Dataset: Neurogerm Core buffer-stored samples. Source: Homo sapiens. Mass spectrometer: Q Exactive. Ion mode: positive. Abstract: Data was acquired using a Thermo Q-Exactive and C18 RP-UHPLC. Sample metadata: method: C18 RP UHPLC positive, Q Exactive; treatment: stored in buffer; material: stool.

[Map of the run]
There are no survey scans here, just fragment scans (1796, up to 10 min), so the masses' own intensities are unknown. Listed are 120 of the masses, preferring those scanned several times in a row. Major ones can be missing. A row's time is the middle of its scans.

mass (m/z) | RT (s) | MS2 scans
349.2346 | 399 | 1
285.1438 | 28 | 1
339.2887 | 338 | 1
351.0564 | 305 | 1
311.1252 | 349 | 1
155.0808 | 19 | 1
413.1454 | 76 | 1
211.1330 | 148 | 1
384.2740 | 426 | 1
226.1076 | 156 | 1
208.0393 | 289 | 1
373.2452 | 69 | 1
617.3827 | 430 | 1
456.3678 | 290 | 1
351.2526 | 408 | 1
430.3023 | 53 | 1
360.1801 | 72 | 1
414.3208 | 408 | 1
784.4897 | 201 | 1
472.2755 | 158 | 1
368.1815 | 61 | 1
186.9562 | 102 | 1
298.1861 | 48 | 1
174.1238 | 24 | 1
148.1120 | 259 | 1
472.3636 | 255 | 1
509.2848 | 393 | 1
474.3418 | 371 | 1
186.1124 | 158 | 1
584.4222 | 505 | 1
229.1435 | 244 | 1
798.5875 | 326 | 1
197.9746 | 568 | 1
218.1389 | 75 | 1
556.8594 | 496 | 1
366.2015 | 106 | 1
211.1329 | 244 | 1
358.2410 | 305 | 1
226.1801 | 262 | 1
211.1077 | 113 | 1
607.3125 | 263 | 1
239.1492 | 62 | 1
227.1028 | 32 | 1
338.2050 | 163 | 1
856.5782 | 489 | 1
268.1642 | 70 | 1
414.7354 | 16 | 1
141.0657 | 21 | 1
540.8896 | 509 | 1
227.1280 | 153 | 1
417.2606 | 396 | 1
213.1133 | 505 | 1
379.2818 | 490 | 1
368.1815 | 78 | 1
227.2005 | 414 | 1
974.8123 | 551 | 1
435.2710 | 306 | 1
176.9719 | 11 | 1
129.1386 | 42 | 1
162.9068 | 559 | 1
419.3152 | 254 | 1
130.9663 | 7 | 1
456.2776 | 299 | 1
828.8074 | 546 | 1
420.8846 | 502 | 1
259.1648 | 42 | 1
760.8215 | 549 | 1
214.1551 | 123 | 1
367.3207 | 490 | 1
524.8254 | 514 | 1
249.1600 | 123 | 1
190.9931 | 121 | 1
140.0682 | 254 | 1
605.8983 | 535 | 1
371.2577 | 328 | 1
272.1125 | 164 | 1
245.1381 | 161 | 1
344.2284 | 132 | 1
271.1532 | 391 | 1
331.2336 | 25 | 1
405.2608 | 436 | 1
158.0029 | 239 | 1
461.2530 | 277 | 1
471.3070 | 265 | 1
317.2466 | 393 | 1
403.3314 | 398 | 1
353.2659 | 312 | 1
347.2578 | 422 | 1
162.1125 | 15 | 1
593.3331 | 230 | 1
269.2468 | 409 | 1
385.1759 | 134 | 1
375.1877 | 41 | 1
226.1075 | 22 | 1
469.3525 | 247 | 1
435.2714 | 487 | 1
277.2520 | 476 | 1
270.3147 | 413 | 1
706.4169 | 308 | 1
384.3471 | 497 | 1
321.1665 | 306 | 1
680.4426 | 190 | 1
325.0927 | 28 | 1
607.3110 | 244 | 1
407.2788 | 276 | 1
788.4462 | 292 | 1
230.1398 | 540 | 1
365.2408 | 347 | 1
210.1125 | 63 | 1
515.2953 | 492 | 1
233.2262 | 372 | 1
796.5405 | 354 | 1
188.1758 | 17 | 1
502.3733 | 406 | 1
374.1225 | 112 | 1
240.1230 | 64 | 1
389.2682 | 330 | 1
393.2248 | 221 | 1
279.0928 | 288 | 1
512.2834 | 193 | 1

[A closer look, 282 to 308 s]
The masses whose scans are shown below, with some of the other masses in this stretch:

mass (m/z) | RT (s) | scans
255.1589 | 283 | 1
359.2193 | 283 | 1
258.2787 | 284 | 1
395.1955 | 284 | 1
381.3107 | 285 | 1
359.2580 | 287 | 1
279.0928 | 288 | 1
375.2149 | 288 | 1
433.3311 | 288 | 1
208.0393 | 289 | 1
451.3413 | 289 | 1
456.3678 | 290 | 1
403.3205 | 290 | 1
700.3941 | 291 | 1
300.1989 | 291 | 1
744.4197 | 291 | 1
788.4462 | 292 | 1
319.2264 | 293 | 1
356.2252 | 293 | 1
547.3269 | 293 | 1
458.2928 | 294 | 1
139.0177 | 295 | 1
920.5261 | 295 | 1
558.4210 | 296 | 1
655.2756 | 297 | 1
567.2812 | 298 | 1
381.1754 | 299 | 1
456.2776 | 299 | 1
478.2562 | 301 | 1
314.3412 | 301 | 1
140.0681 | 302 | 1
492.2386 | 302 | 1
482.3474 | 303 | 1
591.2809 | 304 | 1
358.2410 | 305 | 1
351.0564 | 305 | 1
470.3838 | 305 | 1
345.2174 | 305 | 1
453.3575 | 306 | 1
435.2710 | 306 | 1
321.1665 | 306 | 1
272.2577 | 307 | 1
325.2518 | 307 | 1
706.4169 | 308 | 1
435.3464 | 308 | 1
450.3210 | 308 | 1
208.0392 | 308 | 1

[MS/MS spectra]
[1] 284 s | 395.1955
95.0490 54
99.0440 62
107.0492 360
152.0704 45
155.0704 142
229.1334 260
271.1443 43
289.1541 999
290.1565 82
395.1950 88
Likely formula C23H26N2O4 ([M+H]+, ion C23H27N2O4+). Estimated probability 0.96.
Assigned peaks: 395.1950: C23H27N2O4+ precursor; 289.1541: C16H21N2O3+; 271.1443: C16H19N2O2+; 229.1334: C14H17N2O+; 155.0704: C8H11O3+; 152.0704: C8H10NO2+; 107.0492: C7H7O+; 99.0440: C5H7O2+; 95.0490: C6H7O+

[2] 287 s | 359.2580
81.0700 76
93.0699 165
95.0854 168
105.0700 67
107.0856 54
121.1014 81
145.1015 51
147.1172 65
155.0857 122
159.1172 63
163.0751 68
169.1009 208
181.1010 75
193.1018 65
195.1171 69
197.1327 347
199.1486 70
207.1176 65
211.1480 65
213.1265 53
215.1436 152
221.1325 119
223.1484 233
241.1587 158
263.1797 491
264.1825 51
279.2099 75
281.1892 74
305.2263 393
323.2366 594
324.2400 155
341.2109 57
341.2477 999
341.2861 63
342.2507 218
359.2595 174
Composition C23H35O3+; not identified further. Estimated probability 1.00.
Assigned peaks: 359.2595: C23H35O3+ precursor; 341.2477: C23H33O2+ loss of H2O; 323.2366: C23H31O+ loss of 2 H2O; 305.2263: C23H29+ loss of 3 H2O; 281.1892: C20H25O+; 279.2099: C21H27+; 263.1797: C20H23+; 241.1587: C17H21O+; 215.1436: C15H19O+; 213.1265: C15H17O+; 211.1480: C16H19+; 199.1486: C15H19+; 197.1327: C15H17+; 195.1171: C15H15+; 193.1018: C15H13+; 181.1010: C14H13+; 169.1009: C13H13+; 163.0751: C10H11O2+; 159.1172: C12H15+; 155.0857: C12H11+; 147.1172: C11H15+; 145.1015: C11H13+; 121.1014: C9H13+; 107.0856: C8H11+; 105.0700: C8H9+; 95.0854: C7H11+; 93.0699: C7H9+; 81.0700: C6H9+

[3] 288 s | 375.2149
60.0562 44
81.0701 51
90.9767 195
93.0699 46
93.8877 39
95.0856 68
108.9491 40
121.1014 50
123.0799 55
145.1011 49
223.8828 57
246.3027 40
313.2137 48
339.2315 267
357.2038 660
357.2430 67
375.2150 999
Likely formula C20H32O5 ([M+Na]+, ion C20H32NaO5+). Estimated probability 0.75.
Assigned peaks: 375.2150: C20H32NaO5+ precursor; 357.2038: C20H30NaO4+ loss of H2O; 313.2137: C19H30NaO2+ loss of CH2O3; 145.1011: C11H13+; 123.0799: C8H11O+; 121.1014: C9H13+; 95.0856: C7H11+; 93.0699: C7H9+; 81.0701: C6H9+

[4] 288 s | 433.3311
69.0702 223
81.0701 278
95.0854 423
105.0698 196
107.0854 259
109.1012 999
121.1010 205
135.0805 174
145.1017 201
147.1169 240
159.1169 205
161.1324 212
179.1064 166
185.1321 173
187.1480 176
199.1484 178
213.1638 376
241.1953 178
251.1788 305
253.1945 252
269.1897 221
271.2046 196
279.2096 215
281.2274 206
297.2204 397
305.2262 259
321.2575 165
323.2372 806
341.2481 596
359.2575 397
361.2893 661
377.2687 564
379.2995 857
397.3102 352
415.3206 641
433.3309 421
Composition C27H45O4+; not identified further. Estimated probability 1.00. Likely class: Steroids and steroid derivatives.
Assigned peaks: 433.3309: C27H45O4+ precursor; 415.3206: C27H43O3+ loss of H2O; 397.3102: C27H41O2+ loss of 2 H2O; 379.2995: C27H39O+ loss of 3 H2O; 377.2687: C23H37O4+ loss of C4H8; 361.2893: C27H37+; 359.2575: C23H35O3+ loss of C4H10O; 321.2575: C24H33+; 271.2046: C19H27O+; 241.1953: C18H25+; 213.1638: C16H21+; 199.1484: C15H19+; 187.1480: C14H19+; 185.1321: C14H17+; 179.1064: C11H15O2+; 161.1324: C12H17+; 159.1169: C12H15+; 147.1169: C11H15+; 145.1017: C11H13+; 135.0805: C9H11O+; 121.1010: C9H13+; 109.1012: C8H13+; 107.0854: C8H11+; 105.0698: C8H9+; 95.0854: C7H11+; 81.0701: C6H9+; 69.0702: C5H9+

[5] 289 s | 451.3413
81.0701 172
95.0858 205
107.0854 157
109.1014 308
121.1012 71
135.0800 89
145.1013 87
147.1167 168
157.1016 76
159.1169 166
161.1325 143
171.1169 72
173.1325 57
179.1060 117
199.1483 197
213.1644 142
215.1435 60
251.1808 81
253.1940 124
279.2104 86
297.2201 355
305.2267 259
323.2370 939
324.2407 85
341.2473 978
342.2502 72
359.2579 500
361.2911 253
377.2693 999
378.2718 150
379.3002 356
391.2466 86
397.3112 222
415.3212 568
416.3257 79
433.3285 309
Composition C27H47O5+; not identified further. Estimated probability 0.99. Likely class: Steroids and steroid derivatives.
Assigned peaks: 415.3212: C27H43O3+ loss of 2 H2O; 397.3112: C27H41O2+ loss of 3 H2O; 379.3002: C27H39O+; 377.2693: C23H37O4+ loss of C4H10O; 215.1435: C15H19O+; 213.1644: C16H21+; 199.1483: C15H19+; 179.1060: C11H15O2+; 173.1325: C13H17+; 171.1169: C13H15+; 161.1325: C12H17+; 159.1169: C12H15+; 157.1016: C12H13+; 147.1167: C11H15+; 145.1013: C11H13+; 135.0800: C9H11O+; 121.1012: C9H13+; 109.1014: C8H13+; 107.0854: C8H11+; 95.0858: C7H11+; 81.0701: C6H9+

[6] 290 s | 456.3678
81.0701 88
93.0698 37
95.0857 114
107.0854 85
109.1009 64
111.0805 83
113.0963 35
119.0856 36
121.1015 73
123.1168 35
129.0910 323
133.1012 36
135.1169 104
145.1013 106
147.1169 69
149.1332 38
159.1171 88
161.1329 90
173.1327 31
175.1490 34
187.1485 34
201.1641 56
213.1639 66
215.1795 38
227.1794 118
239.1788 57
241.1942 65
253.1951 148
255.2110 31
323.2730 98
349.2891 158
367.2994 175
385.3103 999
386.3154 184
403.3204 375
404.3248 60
[M+NH4]+ of C26H46O5; a weak lead is CC(O)C(O)CCC(C)C1CCC2C3C(O)CC4CC(O)CCC4(C)C3CC(O)C12C or something close to it. Estimated probability 0.52. Likely class: Steroids and steroid derivatives.
Assigned peaks: 403.3204: C26H43O3+ loss of 2 H2O + NH3; 385.3103: C26H41O2+; 367.2994: C26H39O+; 323.2730: C24H35+; 241.1942: C18H25+; 239.1788: C18H23+; 227.1794: C17H23+; 213.1639: C16H21+; 201.1641: C15H21+; 161.1329: C12H17+; 159.1171: C12H15+; 147.1169: C11H15+; 145.1013: C11H13+; 135.1169: C10H15+; 129.0910: C7H13O2+; 121.1015: C9H13+; 111.0805: C7H11O+; 109.1009: C8H13+; 107.0854: C8H11+; 95.0857: C7H11+; 81.0701: C6H9+
Structure candidates for C26H46O5 [M+NH4]+, most likely first: CC(O)C(O)CCC(C)C1CCC2C3C(O)CC4CC(O)CCC4(C)C3CC(O)C12C (22%); CC(CCC(O)CCO)C1CCC2C3C(O)CC4CC(O)CCC4(C)C3CC(O)C12C (13%); none of these (65%)

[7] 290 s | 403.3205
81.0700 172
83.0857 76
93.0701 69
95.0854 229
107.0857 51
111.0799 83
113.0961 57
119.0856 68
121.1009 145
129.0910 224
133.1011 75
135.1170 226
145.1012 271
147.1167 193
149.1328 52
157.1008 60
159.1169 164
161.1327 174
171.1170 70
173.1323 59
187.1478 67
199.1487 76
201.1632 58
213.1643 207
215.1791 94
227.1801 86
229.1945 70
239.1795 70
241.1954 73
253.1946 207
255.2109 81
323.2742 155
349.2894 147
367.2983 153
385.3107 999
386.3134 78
Appears at about the same time as scan 6, and the two masses fit one molecule, C26H46O5, as [M+NH4]+ there and [M+H-2H2O]+ here. The ion is then C26H43O3+.
Assigned peaks: 385.3107: C26H41O2+ loss of H2O; 367.2983: C26H39O+ loss of 2 H2O; 349.2894: C26H37+ loss of 3 H2O; 323.2742: C24H35+; 255.2109: C19H27+; 241.1954: C18H25+; 229.1945: C17H25+; 227.1801: C17H23+; 215.1791: C16H23+; 213.1643: C16H21+; 201.1632: C15H21+; 199.1487: C15H19+; 187.1478: C14H19+; 173.1323: C13H17+; 171.1170: C13H15+; 161.1327: C12H17+; 159.1169: C12H15+; 157.1008: C12H13+; 149.1328: C11H17+; 147.1167: C11H15+; 145.1012: C11H13+; 135.1170: C10H15+; 133.1011: C10H13+; 129.0910: C7H13O2+; 121.1009: C9H13+; 119.0856: C9H11+; 113.0961: C7H13O+; 111.0799: C7H11O+; 107.0857: C8H11+; 95.0854: C7H11+; 93.0701: C7H9+; 83.0857: C6H11+; 81.0700: C6H9+

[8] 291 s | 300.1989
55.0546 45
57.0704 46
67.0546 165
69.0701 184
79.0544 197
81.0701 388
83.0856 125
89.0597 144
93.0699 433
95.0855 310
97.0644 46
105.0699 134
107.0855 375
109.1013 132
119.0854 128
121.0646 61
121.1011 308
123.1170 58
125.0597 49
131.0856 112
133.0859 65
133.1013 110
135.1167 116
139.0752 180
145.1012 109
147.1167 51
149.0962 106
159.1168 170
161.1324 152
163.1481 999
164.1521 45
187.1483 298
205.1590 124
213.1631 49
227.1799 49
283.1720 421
Composition C16H30NO2S+; not identified further. Estimated probability 0.93.
Assigned peaks: 283.1720: C16H27O2S+ loss of NH3; 213.1631: C16H21+; 205.1590: C14H21O+; 187.1483: C14H19+; 163.1481: C12H19+; 161.1324: C12H17+; 159.1168: C12H15+; 149.0962: C10H13O+; 147.1167: C11H15+; 145.1012: C11H13+; 139.0752: C8H11O2+; 135.1167: C10H15+; 133.1013: C10H13+; 131.0856: C10H11+; 125.0597: C7H9O2+; 123.1170: C9H15+; 121.1011: C9H13+; 121.0646: C8H9O+; 119.0854: C9H11+; 109.1013: C8H13+; 107.0855: C8H11+; 105.0699: C8H9+; 97.0644: C6H9O+; 95.0855: C7H11+; 93.0699: C7H9+; 83.0856: C6H11+; 81.0701: C6H9+; 79.0544: C6H7+; 69.0701: C5H9+; 67.0546: C5H7+; 57.0704: C4H9+; 55.0546: C4H7+

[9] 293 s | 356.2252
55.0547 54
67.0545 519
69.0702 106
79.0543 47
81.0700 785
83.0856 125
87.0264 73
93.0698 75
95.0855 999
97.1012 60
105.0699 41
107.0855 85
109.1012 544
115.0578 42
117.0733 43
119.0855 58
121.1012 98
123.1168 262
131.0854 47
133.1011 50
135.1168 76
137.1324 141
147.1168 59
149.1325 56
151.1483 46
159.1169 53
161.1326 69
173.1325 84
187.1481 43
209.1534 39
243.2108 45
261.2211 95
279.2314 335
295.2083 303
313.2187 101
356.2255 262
Composition C19H34NO3S+; not identified further. Estimated probability 0.97.
Assigned peaks: 356.2255: C19H34NO3S+ precursor; 313.2187: C18H33O2S+ loss of HNCO; 295.2083: C18H31OS+ loss of CH3NO2; 279.2314: C18H31O2+ loss of CH3NOS; 261.2211: C18H29O+ loss of CH5NO2S; 243.2108: C18H27+; 187.1481: C14H19+; 173.1325: C13H17+; 161.1326: C12H17+; 159.1169: C12H15+; 151.1483: C11H19+; 149.1325: C11H17+; 147.1168: C11H15+; 137.1324: C10H17+; 135.1168: C10H15+; 133.1011: C10H13+; 131.0854: C10H11+; 123.1168: C9H15+; 121.1012: C9H13+; 119.0855: C9H11+; 117.0733: C6H13S+; 115.0578: C6H11S+; 109.1012: C8H13+; 107.0855: C8H11+; 105.0699: C8H9+; 97.1012: C7H13+; 95.0855: C7H11+; 93.0698: C7H9+; 87.0264: C4H7S+; 83.0856: C6H11+; 81.0700: C6H9+; 79.0543: C6H7+; 69.0702: C5H9+; 67.0545: C5H7+; 55.0547: C4H7+

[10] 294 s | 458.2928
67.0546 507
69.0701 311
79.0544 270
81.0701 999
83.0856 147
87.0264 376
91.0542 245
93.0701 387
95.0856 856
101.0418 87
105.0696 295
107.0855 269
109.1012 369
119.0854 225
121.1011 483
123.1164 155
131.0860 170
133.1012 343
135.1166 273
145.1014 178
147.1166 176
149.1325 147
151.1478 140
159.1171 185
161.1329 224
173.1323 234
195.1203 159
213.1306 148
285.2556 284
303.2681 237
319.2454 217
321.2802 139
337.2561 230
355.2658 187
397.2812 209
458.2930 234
Tentative composition C24H44NO5S+. Estimated probability 0.75.
Assigned peaks: 458.2930: C24H44NO5S+ precursor; 397.2812: C22H39NO5+•; 355.2658: C21H39O2S+; 337.2561: C21H37OS+; 321.2802: C21H37O2+; 319.2454: C21H35S+; 303.2681: C21H35O+; 213.1306: C12H21OS+; 195.1203: C12H19S+; 173.1323: C13H17+; 161.1329: C12H17+; 159.1171: C12H15+; 151.1478: C11H19+; 149.1325: C11H17+; 147.1166: C11H15+; 145.1014: C11H13+; 135.1166: C10H15+; 133.1012: C10H13+; 131.0860: C10H11+; 123.1164: C9H15+; 121.1011: C9H13+; 119.0854: C9H11+; 109.1012: C8H13+; 107.0855: C8H11+; 105.0696: C8H9+; 101.0418: C5H9S+; 95.0856: C7H11+; 93.0701: C7H9+; 91.0542: C7H7+; 87.0264: C4H7S+; 83.0856: C6H11+; 81.0701: C6H9+; 79.0544: C6H7+; 69.0701: C5H9+; 67.0546: C5H7+

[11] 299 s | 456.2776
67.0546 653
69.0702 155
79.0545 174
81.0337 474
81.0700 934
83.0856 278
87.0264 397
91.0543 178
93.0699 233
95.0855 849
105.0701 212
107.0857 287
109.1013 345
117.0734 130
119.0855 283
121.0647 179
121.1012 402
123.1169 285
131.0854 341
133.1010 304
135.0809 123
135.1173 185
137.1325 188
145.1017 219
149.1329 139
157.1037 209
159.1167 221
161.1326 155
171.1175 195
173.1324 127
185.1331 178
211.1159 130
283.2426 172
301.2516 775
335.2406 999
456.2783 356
Tentative composition C24H42NO5S+. Estimated probability 0.56.
Assigned peaks: 456.2783: C24H42NO5S+ precursor; 335.2406: C21H35OS+; 301.2516: C21H33O+; 283.2426: C21H31+; 211.1159: C12H19OS+; 185.1331: C14H17+; 173.1324: C13H17+; 171.1175: C13H15+; 161.1326: C12H17+; 159.1167: C12H15+; 157.1037: C9H17S+; 149.1329: C11H17+; 145.1017: C11H13+; 137.1325: C10H17+; 135.1173: C10H15+; 135.0809: C9H11O+; 133.1010: C10H13+; 131.0854: C10H11+; 123.1169: C9H15+; 121.1012: C9H13+; 121.0647: C8H9O+; 119.0855: C9H11+; 117.0734: C6H13S+; 109.1013: C8H13+; 107.0857: C8H11+; 105.0701: C8H9+; 95.0855: C7H11+; 93.0699: C7H9+; 91.0543: C7H7+; 87.0264: C4H7S+; 83.0856: C6H11+; 81.0700: C6H9+; 81.0337: C5H5O+; 79.0545: C6H7+; 69.0702: C5H9+; 67.0546: C5H7+

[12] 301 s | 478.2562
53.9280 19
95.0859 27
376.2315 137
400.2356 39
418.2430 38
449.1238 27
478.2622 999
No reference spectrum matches. Candidate ion formulas, none certain: C22H41NO8P+ 0.21. Fragments with one fitting formula: 95.0859 C7H11+.

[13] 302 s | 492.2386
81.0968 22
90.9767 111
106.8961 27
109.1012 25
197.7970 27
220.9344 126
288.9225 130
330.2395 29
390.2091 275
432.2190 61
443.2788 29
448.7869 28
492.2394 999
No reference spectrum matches. Formula: undetermined. Precursor loses C2H4O2 to 432.2190. Fragments with one fitting formula: 109.1012 C8H13+.

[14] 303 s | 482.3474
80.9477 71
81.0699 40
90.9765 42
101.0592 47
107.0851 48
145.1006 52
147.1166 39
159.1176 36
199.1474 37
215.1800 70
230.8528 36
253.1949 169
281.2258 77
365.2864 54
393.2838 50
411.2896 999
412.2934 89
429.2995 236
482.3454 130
Likely formula C27H44O6 ([M+NH4]+, ion C27H48NO6+). Estimated probability 0.94. Likely class: Steroids and steroid derivatives.
Assigned peaks: 482.3454: C27H48NO6+ precursor; 429.2995: C27H41O4+ loss of 2 H2O + NH3; 411.2896: C27H39O3+; 253.1949: C19H25+; 215.1800: C16H23+; 145.1006: C11H13+; 107.0851: C8H11+; 101.0592: C5H9O2+

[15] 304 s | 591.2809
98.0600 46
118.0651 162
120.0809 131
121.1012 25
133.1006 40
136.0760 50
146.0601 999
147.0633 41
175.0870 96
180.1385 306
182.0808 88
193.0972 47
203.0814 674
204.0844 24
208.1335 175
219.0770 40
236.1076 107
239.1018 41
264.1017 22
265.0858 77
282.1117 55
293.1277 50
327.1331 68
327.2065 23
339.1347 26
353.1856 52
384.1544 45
Tentative composition C32H39N4O7+. Estimated probability 0.54.
Assigned peaks: 384.1544: C20H22N3O5+; 353.1856: C21H25N2O3+; 327.1331: C18H19N2O4+; 293.1277: C18H17N2O2+; 282.1117: C17H16NO3+; 265.0858: C17H13O3+; 239.1018: C11H15N2O4+; 236.1076: C16H14NO+; 219.0770: C11H11N2O3+; 208.1335: C12H18NO2+; 203.0814: C11H11N2O2+; 193.0972: C10H13N2O2+; 182.0808: C9H12NO3+; 180.1385: C11H18NO+; 175.0870: C10H11N2O+; 146.0601: C9H8NO+; 136.0760: C8H10NO+; 133.1006: C10H13+; 120.0809: C8H10N+; 118.0651: C8H8N+; 98.0600: C5H8NO+

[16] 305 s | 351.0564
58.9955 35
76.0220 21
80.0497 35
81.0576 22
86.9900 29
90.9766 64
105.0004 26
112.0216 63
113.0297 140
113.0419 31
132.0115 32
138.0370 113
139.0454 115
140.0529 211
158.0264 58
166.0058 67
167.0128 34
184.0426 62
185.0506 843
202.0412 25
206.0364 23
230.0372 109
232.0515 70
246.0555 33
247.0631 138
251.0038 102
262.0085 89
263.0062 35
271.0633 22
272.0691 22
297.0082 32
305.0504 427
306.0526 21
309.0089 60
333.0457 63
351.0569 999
Tentative composition C16H16ClN2O3S+. Estimated probability 0.70.
Assigned peaks: 351.0569: C16H16ClN2O3S+ precursor; 333.0457: C16H14ClN2O2S+ loss of H2O; 309.0089: C13H10ClN2O3S+ loss of C3H6; 305.0504: C15H14ClN2OS+ loss of CH2O2; 262.0085: C13H9ClNOS+ loss of C3H7NO2; 251.0038: C11H8ClN2OS+; 247.0631: C13H12ClN2O+; 232.0515: C13H11ClNO+; 230.0372: C13H9ClNO+; 184.0426: C8H10NO2S+; 166.0058: C8H5ClNO+; 158.0264: C6H8NO2S+; 140.0529: C7H10NS+; 139.0454: C7H9NS+•; 138.0370: C7H8NS+; 112.0216: C5H6NS+; 80.0497: C5H6N+; 58.9955: C2H3S+

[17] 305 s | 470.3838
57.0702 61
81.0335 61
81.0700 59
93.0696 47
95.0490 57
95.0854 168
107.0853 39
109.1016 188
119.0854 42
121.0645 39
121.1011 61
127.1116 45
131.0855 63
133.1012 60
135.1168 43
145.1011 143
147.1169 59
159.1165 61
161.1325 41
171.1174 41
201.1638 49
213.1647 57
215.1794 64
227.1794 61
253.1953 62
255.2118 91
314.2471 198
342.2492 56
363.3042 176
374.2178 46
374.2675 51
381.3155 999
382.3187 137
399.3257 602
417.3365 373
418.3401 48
Likely formula C27H48O5 ([M+NH4]+, ion C27H52NO5+). Estimated probability 0.96. Likely class: Steroids and steroid derivatives.
Assigned peaks: 417.3365: C27H45O3+ loss of 2 H2O + NH3; 399.3257: C27H43O2+; 381.3155: C27H41O+; 255.2118: C19H27+; 253.1953: C19H25+; 227.1794: C17H23+; 215.1794: C16H23+; 213.1647: C16H21+; 201.1638: C15H21+; 171.1174: C13H15+; 161.1325: C12H17+; 159.1165: C12H15+; 147.1169: C11H15+; 145.1011: C11H13+; 135.1168: C10H15+; 133.1012: C10H13+; 131.0855: C10H11+; 127.1116: C8H15O+; 121.1011: C9H13+; 119.0854: C9H11+; 109.1016: C8H13+; 95.0854: C7H11+; 95.0490: C6H7O+; 93.0696: C7H9+; 81.0700: C6H9+; 81.0335: C5H5O+; 57.0702: C4H9+
Structure candidates for C27H48O5 [M+NH4]+, most likely first: 5beta-Bufol, CC(CCCC(C)(O)CO)C1CCC2C3C(O)CC4CC(O)CCC4(C)C3CC(O)C12C (14%); 5b-Cholestane-3a,7a,12a,24,25-pentol, CC(CCC(O)C(C)(C)O)C1CCC2C3C(O)CC4CC(O)CCC4(C)C3CC(O)C12C (8%); 5b-Cholestane-3a,7a,12a,23R,25-pentol, CC(CC(O)CC(C)(C)O)C1CCC2C3C(O)CC4CC(O)CCC4(C)C3CC(O)C12C (5%); 5beta-cholestane-3alpha,7alpha,12alpha,24,26-pentol, CC(CO)C(O)CCC(C)C1CCC2C3C(O)CC4CC(O)CCC4(C)C3CC(O)C12C (4%); none of these (69%)

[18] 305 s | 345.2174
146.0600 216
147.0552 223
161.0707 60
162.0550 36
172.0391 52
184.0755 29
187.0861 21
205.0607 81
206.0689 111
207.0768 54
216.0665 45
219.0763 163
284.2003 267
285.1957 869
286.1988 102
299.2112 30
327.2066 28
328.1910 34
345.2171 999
Likely formula C20H28N2O3 ([M+H]+, ion C20H29N2O3+). Estimated probability 0.86.
Assigned peaks: 345.2171: C20H29N2O3+ precursor; 285.1957: C18H25N2O+ loss of C2H4O2; 284.2003: C19H26NO+ loss of CH3NO2; 219.0763: C11H11N2O3+; 216.0665: C12H10NO3+; 207.0768: C10H11N2O3+; 206.0689: C10H10N2O3+•; 205.0607: C10H9N2O3+; 172.0391: C10H6NO2+; 162.0550: C9H8NO2+; 161.0707: C9H9N2O+; 147.0552: C8H7N2O+; 146.0600: C9H8NO+

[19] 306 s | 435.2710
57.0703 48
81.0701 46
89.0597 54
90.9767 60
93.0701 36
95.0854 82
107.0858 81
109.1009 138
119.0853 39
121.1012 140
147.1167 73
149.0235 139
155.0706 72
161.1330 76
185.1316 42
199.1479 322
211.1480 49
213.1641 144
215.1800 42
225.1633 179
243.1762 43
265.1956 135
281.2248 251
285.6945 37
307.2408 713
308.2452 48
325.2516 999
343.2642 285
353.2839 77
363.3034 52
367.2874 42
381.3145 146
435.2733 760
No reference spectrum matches. Candidate ion formulas, none certain: C23H40NaO6+ 0.17. Fragments with one fitting formula: 161.1330 C12H17+, 155.0706 C8H11O3+, 147.1167 C11H15+, 121.1012 C9H13+, 109.1009 C8H13+, 107.0858 C8H11+, 95.0854 C7H11+, 89.0597 C4H9O2+.

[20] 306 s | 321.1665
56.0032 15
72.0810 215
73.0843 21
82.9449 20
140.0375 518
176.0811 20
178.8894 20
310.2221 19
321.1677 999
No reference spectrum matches. Formula: undetermined. Fragments with one fitting formula: 72.0810 C4H10N+.

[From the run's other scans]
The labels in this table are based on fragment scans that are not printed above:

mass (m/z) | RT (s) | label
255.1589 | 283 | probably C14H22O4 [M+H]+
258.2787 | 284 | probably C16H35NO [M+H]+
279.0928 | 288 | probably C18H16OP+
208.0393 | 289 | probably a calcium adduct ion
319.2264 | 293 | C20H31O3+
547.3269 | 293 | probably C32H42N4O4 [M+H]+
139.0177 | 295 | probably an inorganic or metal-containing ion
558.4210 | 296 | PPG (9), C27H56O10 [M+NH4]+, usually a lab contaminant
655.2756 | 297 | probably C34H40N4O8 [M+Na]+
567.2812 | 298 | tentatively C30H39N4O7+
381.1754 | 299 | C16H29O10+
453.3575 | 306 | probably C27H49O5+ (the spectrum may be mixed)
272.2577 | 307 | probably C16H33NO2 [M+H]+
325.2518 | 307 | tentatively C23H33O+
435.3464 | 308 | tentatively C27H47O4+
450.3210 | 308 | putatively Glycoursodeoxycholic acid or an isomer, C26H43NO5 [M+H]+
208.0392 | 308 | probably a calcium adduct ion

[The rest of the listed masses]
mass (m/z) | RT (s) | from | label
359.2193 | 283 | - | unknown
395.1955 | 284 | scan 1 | probably C23H26N2O4 [M+H]+
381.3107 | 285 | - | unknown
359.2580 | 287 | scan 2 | C23H35O3+
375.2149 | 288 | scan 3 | probably C20H32O5 [M+Na]+
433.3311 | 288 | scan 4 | C27H45O4+
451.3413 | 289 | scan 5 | C27H47O5+
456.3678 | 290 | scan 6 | tentatively CC(O)C(O)CCC(C)C1CCC2C3C(O)CC4CC(O)CCC4(C)C3CC(O)C12C or an isomer, C26H46O5 [M+NH4]+
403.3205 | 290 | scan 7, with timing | probably [M+H-2H2O]+ of the molecule that gives 456.3678 (C26H46O5)
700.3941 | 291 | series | probably a PEG-type polymer or detergent, one of a series 44.026 Da apart in neutral mass
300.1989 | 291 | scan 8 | C16H30NO2S+
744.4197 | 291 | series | probably a PEG-type polymer or detergent, one of a series 44.026 Da apart in neutral mass
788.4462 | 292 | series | probably a PEG-type polymer or detergent, one of a series 44.026 Da apart in neutral mass
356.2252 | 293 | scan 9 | C19H34NO3S+
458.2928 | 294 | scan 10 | tentatively C24H44NO5S+
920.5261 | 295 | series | probably a PEG-type polymer or detergent, one of a series 44.026 Da apart in neutral mass
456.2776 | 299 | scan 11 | tentatively C24H42NO5S+
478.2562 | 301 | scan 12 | unknown
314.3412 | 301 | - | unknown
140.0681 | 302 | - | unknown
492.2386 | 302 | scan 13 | unknown
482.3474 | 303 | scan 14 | probably C27H44O6 [M+NH4]+
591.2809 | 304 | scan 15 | tentatively C32H39N4O7+
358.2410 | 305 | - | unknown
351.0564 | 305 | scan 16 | tentatively C16H16ClN2O3S+
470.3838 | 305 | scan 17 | probably C27H48O5 [M+NH4]+
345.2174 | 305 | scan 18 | probably C20H28N2O3 [M+H]+
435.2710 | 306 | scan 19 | unknown
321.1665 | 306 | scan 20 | unknown
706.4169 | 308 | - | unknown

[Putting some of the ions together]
- At 290 s, 2 masses probably come from one molecule, tentatively CC(O)C(O)CCC(C)C1CCC2C3C(O)CC4CC(O)CCC4(C)C3CC(O)C12C or an isomer (C26H46O5): 456.3678 [M+NH4]+ and 403.3205 [M+H-2H2O]+.